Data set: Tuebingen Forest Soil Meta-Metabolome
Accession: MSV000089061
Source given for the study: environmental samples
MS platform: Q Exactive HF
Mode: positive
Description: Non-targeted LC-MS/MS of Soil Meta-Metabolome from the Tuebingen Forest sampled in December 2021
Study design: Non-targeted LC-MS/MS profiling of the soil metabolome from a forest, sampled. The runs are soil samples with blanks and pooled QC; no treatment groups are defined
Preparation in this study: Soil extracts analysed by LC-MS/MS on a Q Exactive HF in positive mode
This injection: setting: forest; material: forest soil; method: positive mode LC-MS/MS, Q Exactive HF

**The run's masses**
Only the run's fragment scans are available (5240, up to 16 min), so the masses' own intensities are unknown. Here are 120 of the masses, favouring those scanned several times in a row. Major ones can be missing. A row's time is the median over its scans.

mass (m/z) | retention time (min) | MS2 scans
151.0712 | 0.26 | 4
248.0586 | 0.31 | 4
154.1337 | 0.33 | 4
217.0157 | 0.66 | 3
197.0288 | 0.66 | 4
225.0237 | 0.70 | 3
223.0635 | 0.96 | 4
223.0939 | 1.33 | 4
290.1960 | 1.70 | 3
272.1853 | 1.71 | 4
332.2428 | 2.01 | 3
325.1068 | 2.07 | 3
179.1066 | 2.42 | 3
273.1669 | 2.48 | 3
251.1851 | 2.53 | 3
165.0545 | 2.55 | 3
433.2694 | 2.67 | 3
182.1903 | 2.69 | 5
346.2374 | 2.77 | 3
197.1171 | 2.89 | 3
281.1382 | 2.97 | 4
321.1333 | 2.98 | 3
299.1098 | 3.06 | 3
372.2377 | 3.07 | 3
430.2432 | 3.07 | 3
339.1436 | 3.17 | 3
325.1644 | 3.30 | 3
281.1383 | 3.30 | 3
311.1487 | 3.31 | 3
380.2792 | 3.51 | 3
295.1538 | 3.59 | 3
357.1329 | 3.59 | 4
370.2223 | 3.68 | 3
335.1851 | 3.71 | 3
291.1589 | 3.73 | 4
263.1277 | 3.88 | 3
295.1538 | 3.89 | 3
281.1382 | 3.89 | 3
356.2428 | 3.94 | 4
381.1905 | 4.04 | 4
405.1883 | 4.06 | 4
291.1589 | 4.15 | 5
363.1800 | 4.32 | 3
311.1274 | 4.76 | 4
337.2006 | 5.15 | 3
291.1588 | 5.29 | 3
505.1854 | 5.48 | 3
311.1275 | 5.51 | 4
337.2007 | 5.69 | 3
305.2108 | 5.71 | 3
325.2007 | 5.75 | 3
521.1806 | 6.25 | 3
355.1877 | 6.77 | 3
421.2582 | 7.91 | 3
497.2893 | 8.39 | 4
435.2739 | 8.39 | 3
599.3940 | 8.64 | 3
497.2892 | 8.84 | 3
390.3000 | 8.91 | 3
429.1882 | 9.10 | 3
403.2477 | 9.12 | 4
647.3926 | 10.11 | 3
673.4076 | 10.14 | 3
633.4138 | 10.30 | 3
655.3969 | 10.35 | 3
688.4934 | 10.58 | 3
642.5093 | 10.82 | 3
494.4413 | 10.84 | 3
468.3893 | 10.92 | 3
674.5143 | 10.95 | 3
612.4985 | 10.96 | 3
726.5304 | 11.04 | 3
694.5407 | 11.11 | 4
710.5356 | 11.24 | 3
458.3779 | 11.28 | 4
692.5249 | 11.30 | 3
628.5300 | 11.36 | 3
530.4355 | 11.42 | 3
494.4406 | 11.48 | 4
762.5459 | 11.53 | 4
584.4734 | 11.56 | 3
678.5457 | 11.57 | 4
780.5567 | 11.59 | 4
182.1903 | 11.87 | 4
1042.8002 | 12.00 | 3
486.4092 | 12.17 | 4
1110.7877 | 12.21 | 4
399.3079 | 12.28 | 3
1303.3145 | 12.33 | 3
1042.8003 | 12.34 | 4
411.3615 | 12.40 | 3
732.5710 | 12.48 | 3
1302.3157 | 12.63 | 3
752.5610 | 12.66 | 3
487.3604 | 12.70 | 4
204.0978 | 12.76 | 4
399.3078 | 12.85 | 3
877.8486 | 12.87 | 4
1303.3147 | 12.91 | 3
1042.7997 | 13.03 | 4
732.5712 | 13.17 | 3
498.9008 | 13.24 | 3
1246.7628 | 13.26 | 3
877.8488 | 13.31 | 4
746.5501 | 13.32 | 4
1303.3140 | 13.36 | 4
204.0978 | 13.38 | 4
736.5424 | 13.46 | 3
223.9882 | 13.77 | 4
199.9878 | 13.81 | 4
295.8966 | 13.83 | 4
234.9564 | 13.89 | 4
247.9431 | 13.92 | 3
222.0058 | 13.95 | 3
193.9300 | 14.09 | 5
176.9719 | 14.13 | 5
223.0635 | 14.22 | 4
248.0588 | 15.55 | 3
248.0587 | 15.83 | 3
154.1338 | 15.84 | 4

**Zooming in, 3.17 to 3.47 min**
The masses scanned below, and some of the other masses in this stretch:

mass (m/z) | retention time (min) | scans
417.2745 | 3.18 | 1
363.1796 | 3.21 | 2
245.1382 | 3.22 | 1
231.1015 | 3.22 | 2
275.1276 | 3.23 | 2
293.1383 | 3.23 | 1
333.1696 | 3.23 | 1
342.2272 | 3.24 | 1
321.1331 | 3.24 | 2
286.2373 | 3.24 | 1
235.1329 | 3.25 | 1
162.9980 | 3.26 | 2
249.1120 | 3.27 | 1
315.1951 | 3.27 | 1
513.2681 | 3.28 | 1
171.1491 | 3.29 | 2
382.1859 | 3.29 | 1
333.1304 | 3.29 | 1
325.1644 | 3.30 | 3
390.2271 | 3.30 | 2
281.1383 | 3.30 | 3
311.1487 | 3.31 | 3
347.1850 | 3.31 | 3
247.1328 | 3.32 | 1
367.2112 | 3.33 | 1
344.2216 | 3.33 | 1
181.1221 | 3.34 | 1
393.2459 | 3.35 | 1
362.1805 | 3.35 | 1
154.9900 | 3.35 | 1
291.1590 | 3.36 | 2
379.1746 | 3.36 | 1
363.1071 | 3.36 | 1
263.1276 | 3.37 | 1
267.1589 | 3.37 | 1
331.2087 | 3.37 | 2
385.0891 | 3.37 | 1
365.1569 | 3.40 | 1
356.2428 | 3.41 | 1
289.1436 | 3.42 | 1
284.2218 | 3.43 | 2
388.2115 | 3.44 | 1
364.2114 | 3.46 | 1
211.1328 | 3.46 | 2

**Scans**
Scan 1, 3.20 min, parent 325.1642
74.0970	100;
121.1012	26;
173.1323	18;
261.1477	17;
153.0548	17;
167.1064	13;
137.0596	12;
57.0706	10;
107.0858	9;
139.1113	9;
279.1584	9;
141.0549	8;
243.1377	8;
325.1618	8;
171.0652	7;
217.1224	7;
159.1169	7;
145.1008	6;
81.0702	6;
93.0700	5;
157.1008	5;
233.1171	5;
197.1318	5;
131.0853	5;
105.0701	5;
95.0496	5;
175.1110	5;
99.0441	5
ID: Likely formula C17H24O6 ([M+H]+, ion C17H25O6+).

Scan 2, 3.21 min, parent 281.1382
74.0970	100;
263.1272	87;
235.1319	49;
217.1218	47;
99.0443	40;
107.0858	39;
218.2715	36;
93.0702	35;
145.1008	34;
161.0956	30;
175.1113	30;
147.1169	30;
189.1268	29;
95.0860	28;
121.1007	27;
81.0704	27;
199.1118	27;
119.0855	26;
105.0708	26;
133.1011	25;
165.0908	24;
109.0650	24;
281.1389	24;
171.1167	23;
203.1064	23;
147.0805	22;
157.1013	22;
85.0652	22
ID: Likely formula C15H20O5 ([M+H]+, ion C15H21O5+). Confidence 0.94.
Peaks:
m/z 281.1389 precursor
m/z 263.1272 C15H19O4+
m/z 217.1218 C14H17O2+
m/z 203.1064 C13H15O2+
m/z 199.1118 C14H15O+
m/z 189.1268 C13H17O+
m/z 175.1113 C12H15O+
m/z 165.0908 C10H13O2+
m/z 161.0956 C11H13O+
m/z 119.0855 C9H11+
m/z 109.0650 C7H9O+
m/z 107.0858 C8H11+
m/z 105.0708 C8H9+
m/z 99.0443 C5H7O2+
m/z 95.0860 C7H11+
m/z 93.0702 C7H9+
m/z 85.0652 C5H9O+
m/z 81.0704 C6H9+

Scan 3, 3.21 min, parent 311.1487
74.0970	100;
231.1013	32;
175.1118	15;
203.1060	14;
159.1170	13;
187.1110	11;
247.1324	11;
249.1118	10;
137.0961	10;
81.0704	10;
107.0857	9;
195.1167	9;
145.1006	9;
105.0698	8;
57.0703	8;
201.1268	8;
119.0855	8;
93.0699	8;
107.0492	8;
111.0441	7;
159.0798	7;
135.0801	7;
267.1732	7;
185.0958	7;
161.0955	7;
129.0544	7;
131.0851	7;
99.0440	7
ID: Likely formula C16H22O6 ([M+H]+, ion C16H23O6+). Confidence 0.79.
Peaks:
m/z 249.1118 C14H17O4+
m/z 247.1324 C15H19O3+
m/z 231.1013 C14H15O3+
m/z 203.1060 C13H15O2+
m/z 201.1268 C14H17O+
m/z 195.1167 C15H15+
m/z 187.1110 C13H15O+
m/z 185.0958 C13H13O+
m/z 175.1118 C12H15O+
m/z 161.0955 C11H13O+
m/z 159.0798 C11H11O+
m/z 137.0961 C9H13O+
m/z 135.0801 C9H11O+
m/z 129.0544 C6H9O3+
m/z 119.0855 C9H11+
m/z 111.0441 C6H7O2+
m/z 107.0857 C8H11+
m/z 107.0492 C7H7O+
m/z 105.0698 C8H9+
m/z 99.0440 C5H7O2+
m/z 93.0699 C7H9+
m/z 81.0704 C6H9+
m/z 57.0703 C4H9+

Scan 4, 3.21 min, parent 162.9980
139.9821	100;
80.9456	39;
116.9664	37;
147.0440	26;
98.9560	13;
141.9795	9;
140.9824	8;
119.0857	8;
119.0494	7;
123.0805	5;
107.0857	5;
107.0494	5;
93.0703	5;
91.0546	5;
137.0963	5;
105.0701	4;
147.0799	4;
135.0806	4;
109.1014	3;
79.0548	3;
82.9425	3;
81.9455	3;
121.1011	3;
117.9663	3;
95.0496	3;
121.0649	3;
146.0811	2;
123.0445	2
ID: Likely inorganic or metal-containing ion. This scan alone may not settle the call. Confidence 0.78.

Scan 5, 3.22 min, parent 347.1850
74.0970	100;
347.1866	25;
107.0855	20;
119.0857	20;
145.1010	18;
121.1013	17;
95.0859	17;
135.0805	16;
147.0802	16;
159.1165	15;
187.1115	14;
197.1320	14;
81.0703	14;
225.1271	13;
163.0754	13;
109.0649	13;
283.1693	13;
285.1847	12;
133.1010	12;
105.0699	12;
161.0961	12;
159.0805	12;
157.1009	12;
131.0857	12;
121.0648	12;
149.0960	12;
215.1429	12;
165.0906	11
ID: Composition C20H27O5+; not identified further. Confidence 1.00.
Peaks:
m/z 347.1866 precursor
m/z 285.1847 C19H25O2+
m/z 283.1693 C19H23O2+
m/z 225.1271 C16H17O+
m/z 215.1429 C15H19O+
m/z 197.1320 C15H17+
m/z 187.1115 C13H15O+
m/z 165.0906 C10H13O2+
m/z 163.0754 C10H11O2+
m/z 161.0961 C11H13O+
m/z 159.0805 C11H11O+
m/z 135.0805 C9H11O+
m/z 121.0648 C8H9O+
m/z 119.0857 C9H11+
m/z 109.0649 C7H9O+
m/z 107.0855 C8H11+
m/z 105.0699 C8H9+
m/z 95.0859 C7H11+
m/z 81.0703 C6H9+

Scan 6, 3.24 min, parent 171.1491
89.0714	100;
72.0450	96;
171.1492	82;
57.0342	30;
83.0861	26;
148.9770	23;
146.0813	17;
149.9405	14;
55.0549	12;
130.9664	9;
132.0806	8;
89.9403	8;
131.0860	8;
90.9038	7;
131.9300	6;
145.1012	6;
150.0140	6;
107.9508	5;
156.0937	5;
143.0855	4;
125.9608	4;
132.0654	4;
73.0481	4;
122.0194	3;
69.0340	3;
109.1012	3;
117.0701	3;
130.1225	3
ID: Likely formula C9H18N2O ([M+H]+, ion C9H19N2O+). Confidence 0.72.
Peaks:
m/z 171.1492 precursor
m/z 89.0714 C3H9N2O+
m/z 83.0861 C6H11+
m/z 72.0450 C3H6NO+
m/z 57.0342 C3H5O+
m/z 55.0549 C4H7+

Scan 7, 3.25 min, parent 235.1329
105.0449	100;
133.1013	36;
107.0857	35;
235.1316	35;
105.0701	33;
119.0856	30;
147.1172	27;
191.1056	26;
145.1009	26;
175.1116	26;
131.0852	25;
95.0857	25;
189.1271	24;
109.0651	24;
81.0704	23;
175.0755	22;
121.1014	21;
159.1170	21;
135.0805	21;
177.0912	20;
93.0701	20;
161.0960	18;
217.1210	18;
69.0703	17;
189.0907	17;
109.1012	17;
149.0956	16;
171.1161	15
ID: Composition C14H19O3+; not identified further. This scan alone may not settle the call. Confidence 0.98.
Peaks:
m/z 235.1316 precursor
m/z 189.1271 C13H17O+
m/z 189.0907 C12H13O2+
m/z 177.0912 C11H13O2+
m/z 175.1116 C12H15O+
m/z 175.0755 C11H11O2+
m/z 161.0960 C11H13O+
m/z 135.0805 C9H11O+
m/z 119.0856 C9H11+
m/z 109.1012 C8H13+
m/z 109.0651 C7H9O+
m/z 107.0857 C8H11+
m/z 105.0701 C8H9+
m/z 95.0857 C7H11+
m/z 93.0701 C7H9+
m/z 81.0704 C6H9+
m/z 69.0703 C5H9+

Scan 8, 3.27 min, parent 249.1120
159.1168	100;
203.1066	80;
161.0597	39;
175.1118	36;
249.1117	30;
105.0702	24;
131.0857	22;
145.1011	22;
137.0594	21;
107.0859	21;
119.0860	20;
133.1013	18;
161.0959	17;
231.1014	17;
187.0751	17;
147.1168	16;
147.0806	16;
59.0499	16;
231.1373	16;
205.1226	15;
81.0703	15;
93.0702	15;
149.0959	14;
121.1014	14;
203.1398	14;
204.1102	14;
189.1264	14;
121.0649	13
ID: Composition C14H17O4+; not identified further. Confidence 0.98.
Peaks:
m/z 249.1117 precursor
m/z 231.1014 C14H15O3+
m/z 205.1226 C13H17O2+
m/z 203.1066 C13H15O2+
m/z 187.0751 C12H11O2+
m/z 175.1118 C12H15O+
m/z 161.0959 C11H13O+
m/z 161.0597 C10H9O2+
m/z 137.0594 C8H9O2+
m/z 121.0649 C8H9O+
m/z 119.0860 C9H11+
m/z 107.0859 C8H11+
m/z 105.0702 C8H9+
m/z 93.0702 C7H9+
m/z 81.0703 C6H9+
m/z 59.0499 C3H7O+

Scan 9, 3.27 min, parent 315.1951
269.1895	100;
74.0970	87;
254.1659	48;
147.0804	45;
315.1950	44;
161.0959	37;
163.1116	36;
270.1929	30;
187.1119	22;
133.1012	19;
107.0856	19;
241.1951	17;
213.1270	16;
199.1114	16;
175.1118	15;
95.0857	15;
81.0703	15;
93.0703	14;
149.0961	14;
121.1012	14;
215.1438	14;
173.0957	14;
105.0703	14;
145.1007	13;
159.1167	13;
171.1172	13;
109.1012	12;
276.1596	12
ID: Composition C20H27O3+; not identified further. Confidence 1.00.
Peaks:
m/z 315.1950 precursor
m/z 269.1895 C19H25O+
m/z 254.1659 C18H22O+•
m/z 241.1951 C18H25+
m/z 215.1438 C15H19O+
m/z 213.1270 C15H17O+
m/z 199.1114 C14H15O+
m/z 187.1119 C13H15O+
m/z 175.1118 C12H15O+
m/z 173.0957 C12H13O+
m/z 163.1116 C11H15O+
m/z 161.0959 C11H13O+
m/z 109.1012 C8H13+
m/z 107.0856 C8H11+
m/z 105.0703 C8H9+
m/z 95.0857 C7H11+
m/z 93.0703 C7H9+
m/z 81.0703 C6H9+

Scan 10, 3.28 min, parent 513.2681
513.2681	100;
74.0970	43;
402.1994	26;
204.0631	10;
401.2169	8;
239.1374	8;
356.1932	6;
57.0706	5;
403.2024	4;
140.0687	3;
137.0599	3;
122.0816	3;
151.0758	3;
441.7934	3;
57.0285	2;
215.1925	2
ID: By mass alone: 151.0758 C9H11O2+, 137.0599 C8H9O2+, 122.0816 C4H12NO3+, 74.0970 C4H12N+.

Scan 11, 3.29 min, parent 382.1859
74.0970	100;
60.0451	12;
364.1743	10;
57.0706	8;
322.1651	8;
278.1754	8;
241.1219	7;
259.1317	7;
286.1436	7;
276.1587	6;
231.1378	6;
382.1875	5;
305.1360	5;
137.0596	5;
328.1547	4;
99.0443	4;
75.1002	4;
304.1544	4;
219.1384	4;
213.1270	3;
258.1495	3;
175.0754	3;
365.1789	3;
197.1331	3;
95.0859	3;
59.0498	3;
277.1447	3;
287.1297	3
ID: Likely formula C19H27NO7 ([M+H]+, ion C19H28NO7+). Confidence 0.74.
Peaks:
m/z 382.1875 precursor
m/z 328.1547 C19H22NO4+
m/z 322.1651 C17H24NO5+
m/z 286.1436 C17H20NO3+
m/z 278.1754 C16H24NO3+
m/z 241.1219 C16H17O2+
m/z 231.1378 C15H19O2+
m/z 137.0596 C8H9O2+
m/z 99.0443 C5H7O2+
m/z 74.0970 C4H12N+
m/z 60.0451 C2H6NO+
m/z 57.0706 C4H9+

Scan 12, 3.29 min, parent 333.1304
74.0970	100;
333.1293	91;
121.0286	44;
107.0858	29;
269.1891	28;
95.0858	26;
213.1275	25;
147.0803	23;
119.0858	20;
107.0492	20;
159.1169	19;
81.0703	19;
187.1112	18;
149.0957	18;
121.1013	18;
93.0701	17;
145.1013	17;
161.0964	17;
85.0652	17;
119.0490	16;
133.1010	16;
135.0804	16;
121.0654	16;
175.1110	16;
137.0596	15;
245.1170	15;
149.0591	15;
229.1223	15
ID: Comes out with scan 3, and together they fit one molecule, C16H22O6, as [M+H]+ there and [M+Na]+ here. That would make the ion C16H22NaO6+.
Peaks:
m/z 333.1293 precursor
m/z 245.1170 C15H17O3+
m/z 229.1223 C15H17O2+
m/z 213.1275 C15H17O+
m/z 187.1112 C13H15O+
m/z 175.1110 C12H15O+
m/z 161.0964 C11H13O+
m/z 149.0591 C9H9O2+
m/z 137.0596 C8H9O2+
m/z 135.0804 C9H11O+
m/z 121.0654 C8H9O+
m/z 121.0286 C7H5O2+
m/z 119.0858 C9H11+
m/z 119.0490 C8H7O+
m/z 107.0858 C8H11+
m/z 107.0492 C7H7O+
m/z 95.0858 C7H11+
m/z 93.0701 C7H9+
m/z 85.0652 C5H9O+
m/z 81.0703 C6H9+

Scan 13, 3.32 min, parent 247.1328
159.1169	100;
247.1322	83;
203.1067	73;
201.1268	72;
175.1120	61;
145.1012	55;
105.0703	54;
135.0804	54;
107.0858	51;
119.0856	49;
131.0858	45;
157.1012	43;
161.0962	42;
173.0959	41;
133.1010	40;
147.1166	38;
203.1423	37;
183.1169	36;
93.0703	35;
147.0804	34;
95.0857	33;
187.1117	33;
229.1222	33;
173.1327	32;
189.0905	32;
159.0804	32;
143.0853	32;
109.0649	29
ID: Composition C15H19O3+; not identified further. Confidence 1.00.
Peaks:
m/z 247.1322 precursor
m/z 229.1222 C15H17O2+
m/z 203.1423 C14H19O+
m/z 203.1067 C13H15O2+
m/z 201.1268 C14H17O+
m/z 189.0905 C12H13O2+
m/z 187.1117 C13H15O+
m/z 183.1169 C14H15+
m/z 175.1120 C12H15O+
m/z 173.0959 C12H13O+
m/z 161.0962 C11H13O+
m/z 159.0804 C11H11O+
m/z 143.0853 C11H11+
m/z 135.0804 C9H11O+
m/z 119.0856 C9H11+
m/z 109.0649 C7H9O+
m/z 107.0858 C8H11+
m/z 105.0703 C8H9+
m/z 95.0857 C7H11+
m/z 93.0703 C7H9+

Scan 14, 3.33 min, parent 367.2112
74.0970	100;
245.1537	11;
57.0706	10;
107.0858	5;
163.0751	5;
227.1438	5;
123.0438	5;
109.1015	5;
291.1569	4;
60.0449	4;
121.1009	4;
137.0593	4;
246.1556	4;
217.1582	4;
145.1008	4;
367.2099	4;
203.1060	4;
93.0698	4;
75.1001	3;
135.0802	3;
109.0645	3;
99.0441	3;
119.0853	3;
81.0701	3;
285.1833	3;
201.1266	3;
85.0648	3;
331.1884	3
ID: Tentative composition C20H31O6+. Much of the strong signal is not assigned to this ion.

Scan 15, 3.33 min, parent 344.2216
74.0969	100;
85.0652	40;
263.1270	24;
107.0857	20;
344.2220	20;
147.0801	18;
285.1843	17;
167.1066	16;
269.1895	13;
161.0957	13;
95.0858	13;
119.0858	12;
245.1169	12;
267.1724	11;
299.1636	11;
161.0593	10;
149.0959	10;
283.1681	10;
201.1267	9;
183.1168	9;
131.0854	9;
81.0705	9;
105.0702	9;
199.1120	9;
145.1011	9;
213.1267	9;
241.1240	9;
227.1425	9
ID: Tentative composition C21H30NO3+. Confidence 0.79.
Peaks:
m/z 344.2220 precursor
m/z 299.1636 C19H23O3+
m/z 285.1843 C19H25O2+
m/z 269.1895 C19H25O+
m/z 245.1169 C15H17O3+
m/z 227.1425 C16H19O+
m/z 213.1267 C15H17O+
m/z 201.1267 C14H17O+
m/z 199.1120 C14H15O+
m/z 183.1168 C14H15+
m/z 167.1066 C10H15O2+
m/z 161.0957 C11H13O+
m/z 161.0593 C10H9O2+
m/z 119.0858 C9H11+
m/z 107.0857 C8H11+
m/z 105.0702 C8H9+
m/z 95.0858 C7H11+
m/z 85.0652 C5H9O+
m/z 81.0705 C6H9+
m/z 74.0969 C4H12N+

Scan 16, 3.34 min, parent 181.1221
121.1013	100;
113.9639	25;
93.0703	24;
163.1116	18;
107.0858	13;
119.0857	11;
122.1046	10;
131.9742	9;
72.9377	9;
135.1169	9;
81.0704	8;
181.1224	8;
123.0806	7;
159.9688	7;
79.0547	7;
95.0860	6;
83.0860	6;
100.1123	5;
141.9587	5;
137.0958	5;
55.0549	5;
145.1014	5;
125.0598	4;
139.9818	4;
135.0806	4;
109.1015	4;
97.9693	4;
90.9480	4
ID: Likely formula C11H16O2 ([M+H]+, ion C11H17O2+). Confidence 0.84.
Peaks:
m/z 181.1224 precursor
m/z 163.1116 C11H15O+
m/z 137.0958 C9H13O+
m/z 135.0806 C9H11O+
m/z 125.0598 C7H9O2+
m/z 123.0806 C8H11O+
m/z 119.0857 C9H11+
m/z 109.1015 C8H13+
m/z 107.0858 C8H11+
m/z 95.0860 C7H11+
m/z 93.0703 C7H9+
m/z 83.0860 C6H11+
m/z 81.0704 C6H9+
m/z 79.0547 C6H7+
m/z 55.0549 C4H7+

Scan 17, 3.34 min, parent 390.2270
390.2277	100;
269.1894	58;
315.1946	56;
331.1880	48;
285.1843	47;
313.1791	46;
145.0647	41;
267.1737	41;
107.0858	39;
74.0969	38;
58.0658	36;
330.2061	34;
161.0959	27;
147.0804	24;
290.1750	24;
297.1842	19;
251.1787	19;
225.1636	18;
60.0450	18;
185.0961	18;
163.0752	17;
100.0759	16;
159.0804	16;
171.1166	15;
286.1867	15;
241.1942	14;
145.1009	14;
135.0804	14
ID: Tentative composition C22H32NO5+. Confidence 0.67.
Peaks:
m/z 390.2277 precursor
m/z 330.2061 C20H28NO3+
m/z 290.1750 C17H24NO3+
m/z 285.1843 C19H25O2+
m/z 269.1894 C19H25O+
m/z 267.1737 C19H23O+
m/z 251.1787 C19H23+
m/z 225.1636 C17H21+
m/z 185.0961 C13H13O+
m/z 163.0752 C10H11O2+
m/z 161.0959 C11H13O+
m/z 159.0804 C11H11O+
m/z 145.0647 C10H9O+
m/z 135.0804 C9H11O+
m/z 107.0858 C8H11+
m/z 100.0759 C5H10NO+
m/z 74.0969 C4H12N+
m/z 60.0450 C2H6NO+
m/z 58.0658 C3H8N+

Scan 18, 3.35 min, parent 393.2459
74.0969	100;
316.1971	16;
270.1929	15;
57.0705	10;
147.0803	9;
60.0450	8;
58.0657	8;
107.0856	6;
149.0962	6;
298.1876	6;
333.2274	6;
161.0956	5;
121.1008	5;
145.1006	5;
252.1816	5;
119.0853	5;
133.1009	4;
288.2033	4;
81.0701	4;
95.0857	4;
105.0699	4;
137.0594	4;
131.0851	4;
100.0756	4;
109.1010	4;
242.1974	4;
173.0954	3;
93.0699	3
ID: Tentative composition C22H34NO5+. The selected precursor is its M+1 isotope peak. Confidence 0.84.

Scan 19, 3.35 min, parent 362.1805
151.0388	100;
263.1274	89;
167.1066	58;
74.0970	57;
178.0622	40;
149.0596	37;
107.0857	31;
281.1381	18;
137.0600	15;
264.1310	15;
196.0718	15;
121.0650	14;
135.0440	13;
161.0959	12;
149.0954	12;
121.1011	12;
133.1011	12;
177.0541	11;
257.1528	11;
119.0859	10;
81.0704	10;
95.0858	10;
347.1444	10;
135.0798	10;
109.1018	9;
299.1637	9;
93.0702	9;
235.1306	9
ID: Tentative composition C16H28NO8+. Confidence 0.65.
Peaks:
m/z 281.1381 C15H21O5+
m/z 263.1274 C15H19O4+
m/z 178.0622 C10H10O3+•
m/z 177.0541 C10H9O3+
m/z 167.1066 C10H15O2+
m/z 161.0959 C11H13O+
m/z 151.0388 C8H7O3+
m/z 149.0596 C9H9O2+
m/z 137.0600 C8H9O2+
m/z 135.0798 C9H11O+
m/z 135.0440 C8H7O2+
m/z 121.0650 C8H9O+
m/z 119.0859 C9H11+
m/z 109.1018 C8H13+
m/z 107.0857 C8H11+
m/z 95.0858 C7H11+
m/z 93.0702 C7H9+
m/z 81.0704 C6H9+

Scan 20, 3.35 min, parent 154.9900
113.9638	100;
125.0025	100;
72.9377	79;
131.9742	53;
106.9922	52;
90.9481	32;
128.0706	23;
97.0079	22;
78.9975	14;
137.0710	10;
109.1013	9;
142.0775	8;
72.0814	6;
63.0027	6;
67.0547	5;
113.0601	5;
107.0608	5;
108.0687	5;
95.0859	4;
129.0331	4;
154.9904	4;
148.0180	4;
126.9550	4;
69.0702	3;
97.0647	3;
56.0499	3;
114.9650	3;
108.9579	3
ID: Likely iron adduct ion: FeC4H7N2O+. Confidence 0.90.

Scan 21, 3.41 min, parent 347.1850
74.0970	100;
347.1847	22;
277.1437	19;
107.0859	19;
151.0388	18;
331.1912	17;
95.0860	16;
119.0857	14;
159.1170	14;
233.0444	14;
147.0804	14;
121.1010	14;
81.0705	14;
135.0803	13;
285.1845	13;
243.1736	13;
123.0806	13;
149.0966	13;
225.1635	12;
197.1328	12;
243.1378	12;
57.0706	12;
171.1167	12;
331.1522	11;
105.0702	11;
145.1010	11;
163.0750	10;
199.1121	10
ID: Composition C20H27O5+; not identified further. Confidence 1.00.
Peaks:
m/z 347.1847 precursor
m/z 285.1845 C19H25O2+
m/z 277.1437 C16H21O4+
m/z 243.1378 C16H19O2+
m/z 233.0444 C12H9O5+
m/z 225.1635 C17H21+
m/z 199.1121 C14H15O+
m/z 197.1328 C15H17+
m/z 163.0750 C10H11O2+
m/z 151.0388 C8H7O3+
m/z 135.0803 C9H11O+
m/z 123.0806 C8H11O+
m/z 119.0857 C9H11+
m/z 107.0859 C8H11+
m/z 105.0702 C8H9+
m/z 95.0860 C7H11+
m/z 81.0705 C6H9+
m/z 57.0706 C4H9+

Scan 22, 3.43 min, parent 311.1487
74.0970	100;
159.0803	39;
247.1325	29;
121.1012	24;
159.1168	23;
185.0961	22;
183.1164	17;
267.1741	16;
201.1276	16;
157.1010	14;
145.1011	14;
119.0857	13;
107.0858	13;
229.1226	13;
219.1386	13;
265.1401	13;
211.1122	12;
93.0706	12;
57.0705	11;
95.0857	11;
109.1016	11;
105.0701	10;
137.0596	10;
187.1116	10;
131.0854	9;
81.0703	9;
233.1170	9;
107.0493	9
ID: Likely formula C16H22O6 ([M+H]+, ion C16H23O6+). Confidence 0.83.
Peaks:
m/z 247.1325 C15H19O3+
m/z 233.1170 C14H17O3+
m/z 229.1226 C15H17O2+
m/z 219.1386 C14H19O2+
m/z 211.1122 C15H15O+
m/z 201.1276 C14H17O+
m/z 187.1116 C13H15O+
m/z 185.0961 C13H13O+
m/z 183.1164 C14H15+
m/z 159.0803 C11H11O+
m/z 137.0596 C8H9O2+
m/z 119.0857 C9H11+
m/z 109.1016 C8H13+
m/z 107.0858 C8H11+
m/z 107.0493 C7H7O+
m/z 105.0701 C8H9+
m/z 95.0857 C7H11+
m/z 93.0706 C7H9+
m/z 81.0703 C6H9+
m/z 57.0705 C4H9+

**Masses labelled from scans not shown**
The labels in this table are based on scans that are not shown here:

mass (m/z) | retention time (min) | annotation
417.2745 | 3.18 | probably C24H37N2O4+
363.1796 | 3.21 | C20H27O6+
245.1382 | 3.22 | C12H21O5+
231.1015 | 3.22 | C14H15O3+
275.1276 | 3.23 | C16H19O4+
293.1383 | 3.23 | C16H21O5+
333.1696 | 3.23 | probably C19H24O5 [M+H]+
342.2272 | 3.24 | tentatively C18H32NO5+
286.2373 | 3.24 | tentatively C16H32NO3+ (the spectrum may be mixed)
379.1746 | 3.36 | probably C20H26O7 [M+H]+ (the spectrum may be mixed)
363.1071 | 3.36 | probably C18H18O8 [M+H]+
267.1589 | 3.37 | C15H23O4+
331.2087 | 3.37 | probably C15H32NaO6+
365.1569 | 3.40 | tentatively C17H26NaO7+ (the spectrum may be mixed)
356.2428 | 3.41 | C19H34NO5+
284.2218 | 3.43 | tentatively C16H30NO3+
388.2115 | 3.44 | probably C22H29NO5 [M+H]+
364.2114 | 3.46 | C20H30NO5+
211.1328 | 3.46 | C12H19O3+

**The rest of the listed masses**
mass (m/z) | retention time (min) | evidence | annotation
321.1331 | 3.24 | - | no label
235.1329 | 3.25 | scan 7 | probably C14H19O3+
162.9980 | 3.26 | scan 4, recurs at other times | probably an inorganic or metal-containing ion (perhaps background, or a peak's tail)
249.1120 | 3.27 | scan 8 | C14H17O4+
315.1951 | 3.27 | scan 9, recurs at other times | C20H27O3+ (perhaps background, or a peak's tail)
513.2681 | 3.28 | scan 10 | no label
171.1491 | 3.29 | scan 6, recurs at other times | probably C9H18N2O [M+H]+ (perhaps background, or a peak's tail)
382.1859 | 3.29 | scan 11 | probably C19H27NO7 [M+H]+
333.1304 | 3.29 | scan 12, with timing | probably [M+Na]+ of the molecule that gives 311.1487 (C16H22O6)
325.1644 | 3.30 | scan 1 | probably C17H24O6 [M+H]+
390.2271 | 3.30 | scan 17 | tentatively C22H32NO5+
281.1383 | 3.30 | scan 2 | probably C15H20O5 [M+H]+
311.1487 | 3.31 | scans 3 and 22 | probably C16H22O6 [M+H]+
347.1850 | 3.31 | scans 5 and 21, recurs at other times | C20H27O5+ (perhaps background, or a peak's tail)
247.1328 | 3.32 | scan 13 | C15H19O3+
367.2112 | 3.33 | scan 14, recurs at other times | tentatively C20H31O6+ (the spectrum may be mixed) (perhaps background, or a peak's tail)
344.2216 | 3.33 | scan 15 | tentatively C21H30NO3+
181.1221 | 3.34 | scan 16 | probably C11H16O2 [M+H]+
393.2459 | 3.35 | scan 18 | perhaps an isotope peak of C22H34NO5+
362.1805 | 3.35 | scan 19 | tentatively C16H28NO8+
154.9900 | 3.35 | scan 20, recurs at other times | probably an iron adduct ion (perhaps background, or a peak's tail)
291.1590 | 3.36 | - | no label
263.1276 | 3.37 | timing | probably [M+H-H2O]+ of the molecule that gives 281.1383 (C15H20O5)
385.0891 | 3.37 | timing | probably [M+Na]+ of the molecule that gives 363.1071 (C18H18O8)
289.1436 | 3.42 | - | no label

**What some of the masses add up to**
- At 3.30 min, 2 masses probably come from one molecule, C15H20O5: 281.1383 [M+H]+ and 263.1276 [M+H-H2O]+.
- At 3.31 min, 2 masses probably come from one molecule, C16H22O6: 311.1487 [M+H]+ and 333.1304 [M+Na]+.
- At 3.36 min, 2 masses probably come from one molecule, C18H18O8: 363.1071 [M+H]+ and 385.0891 [M+Na]+.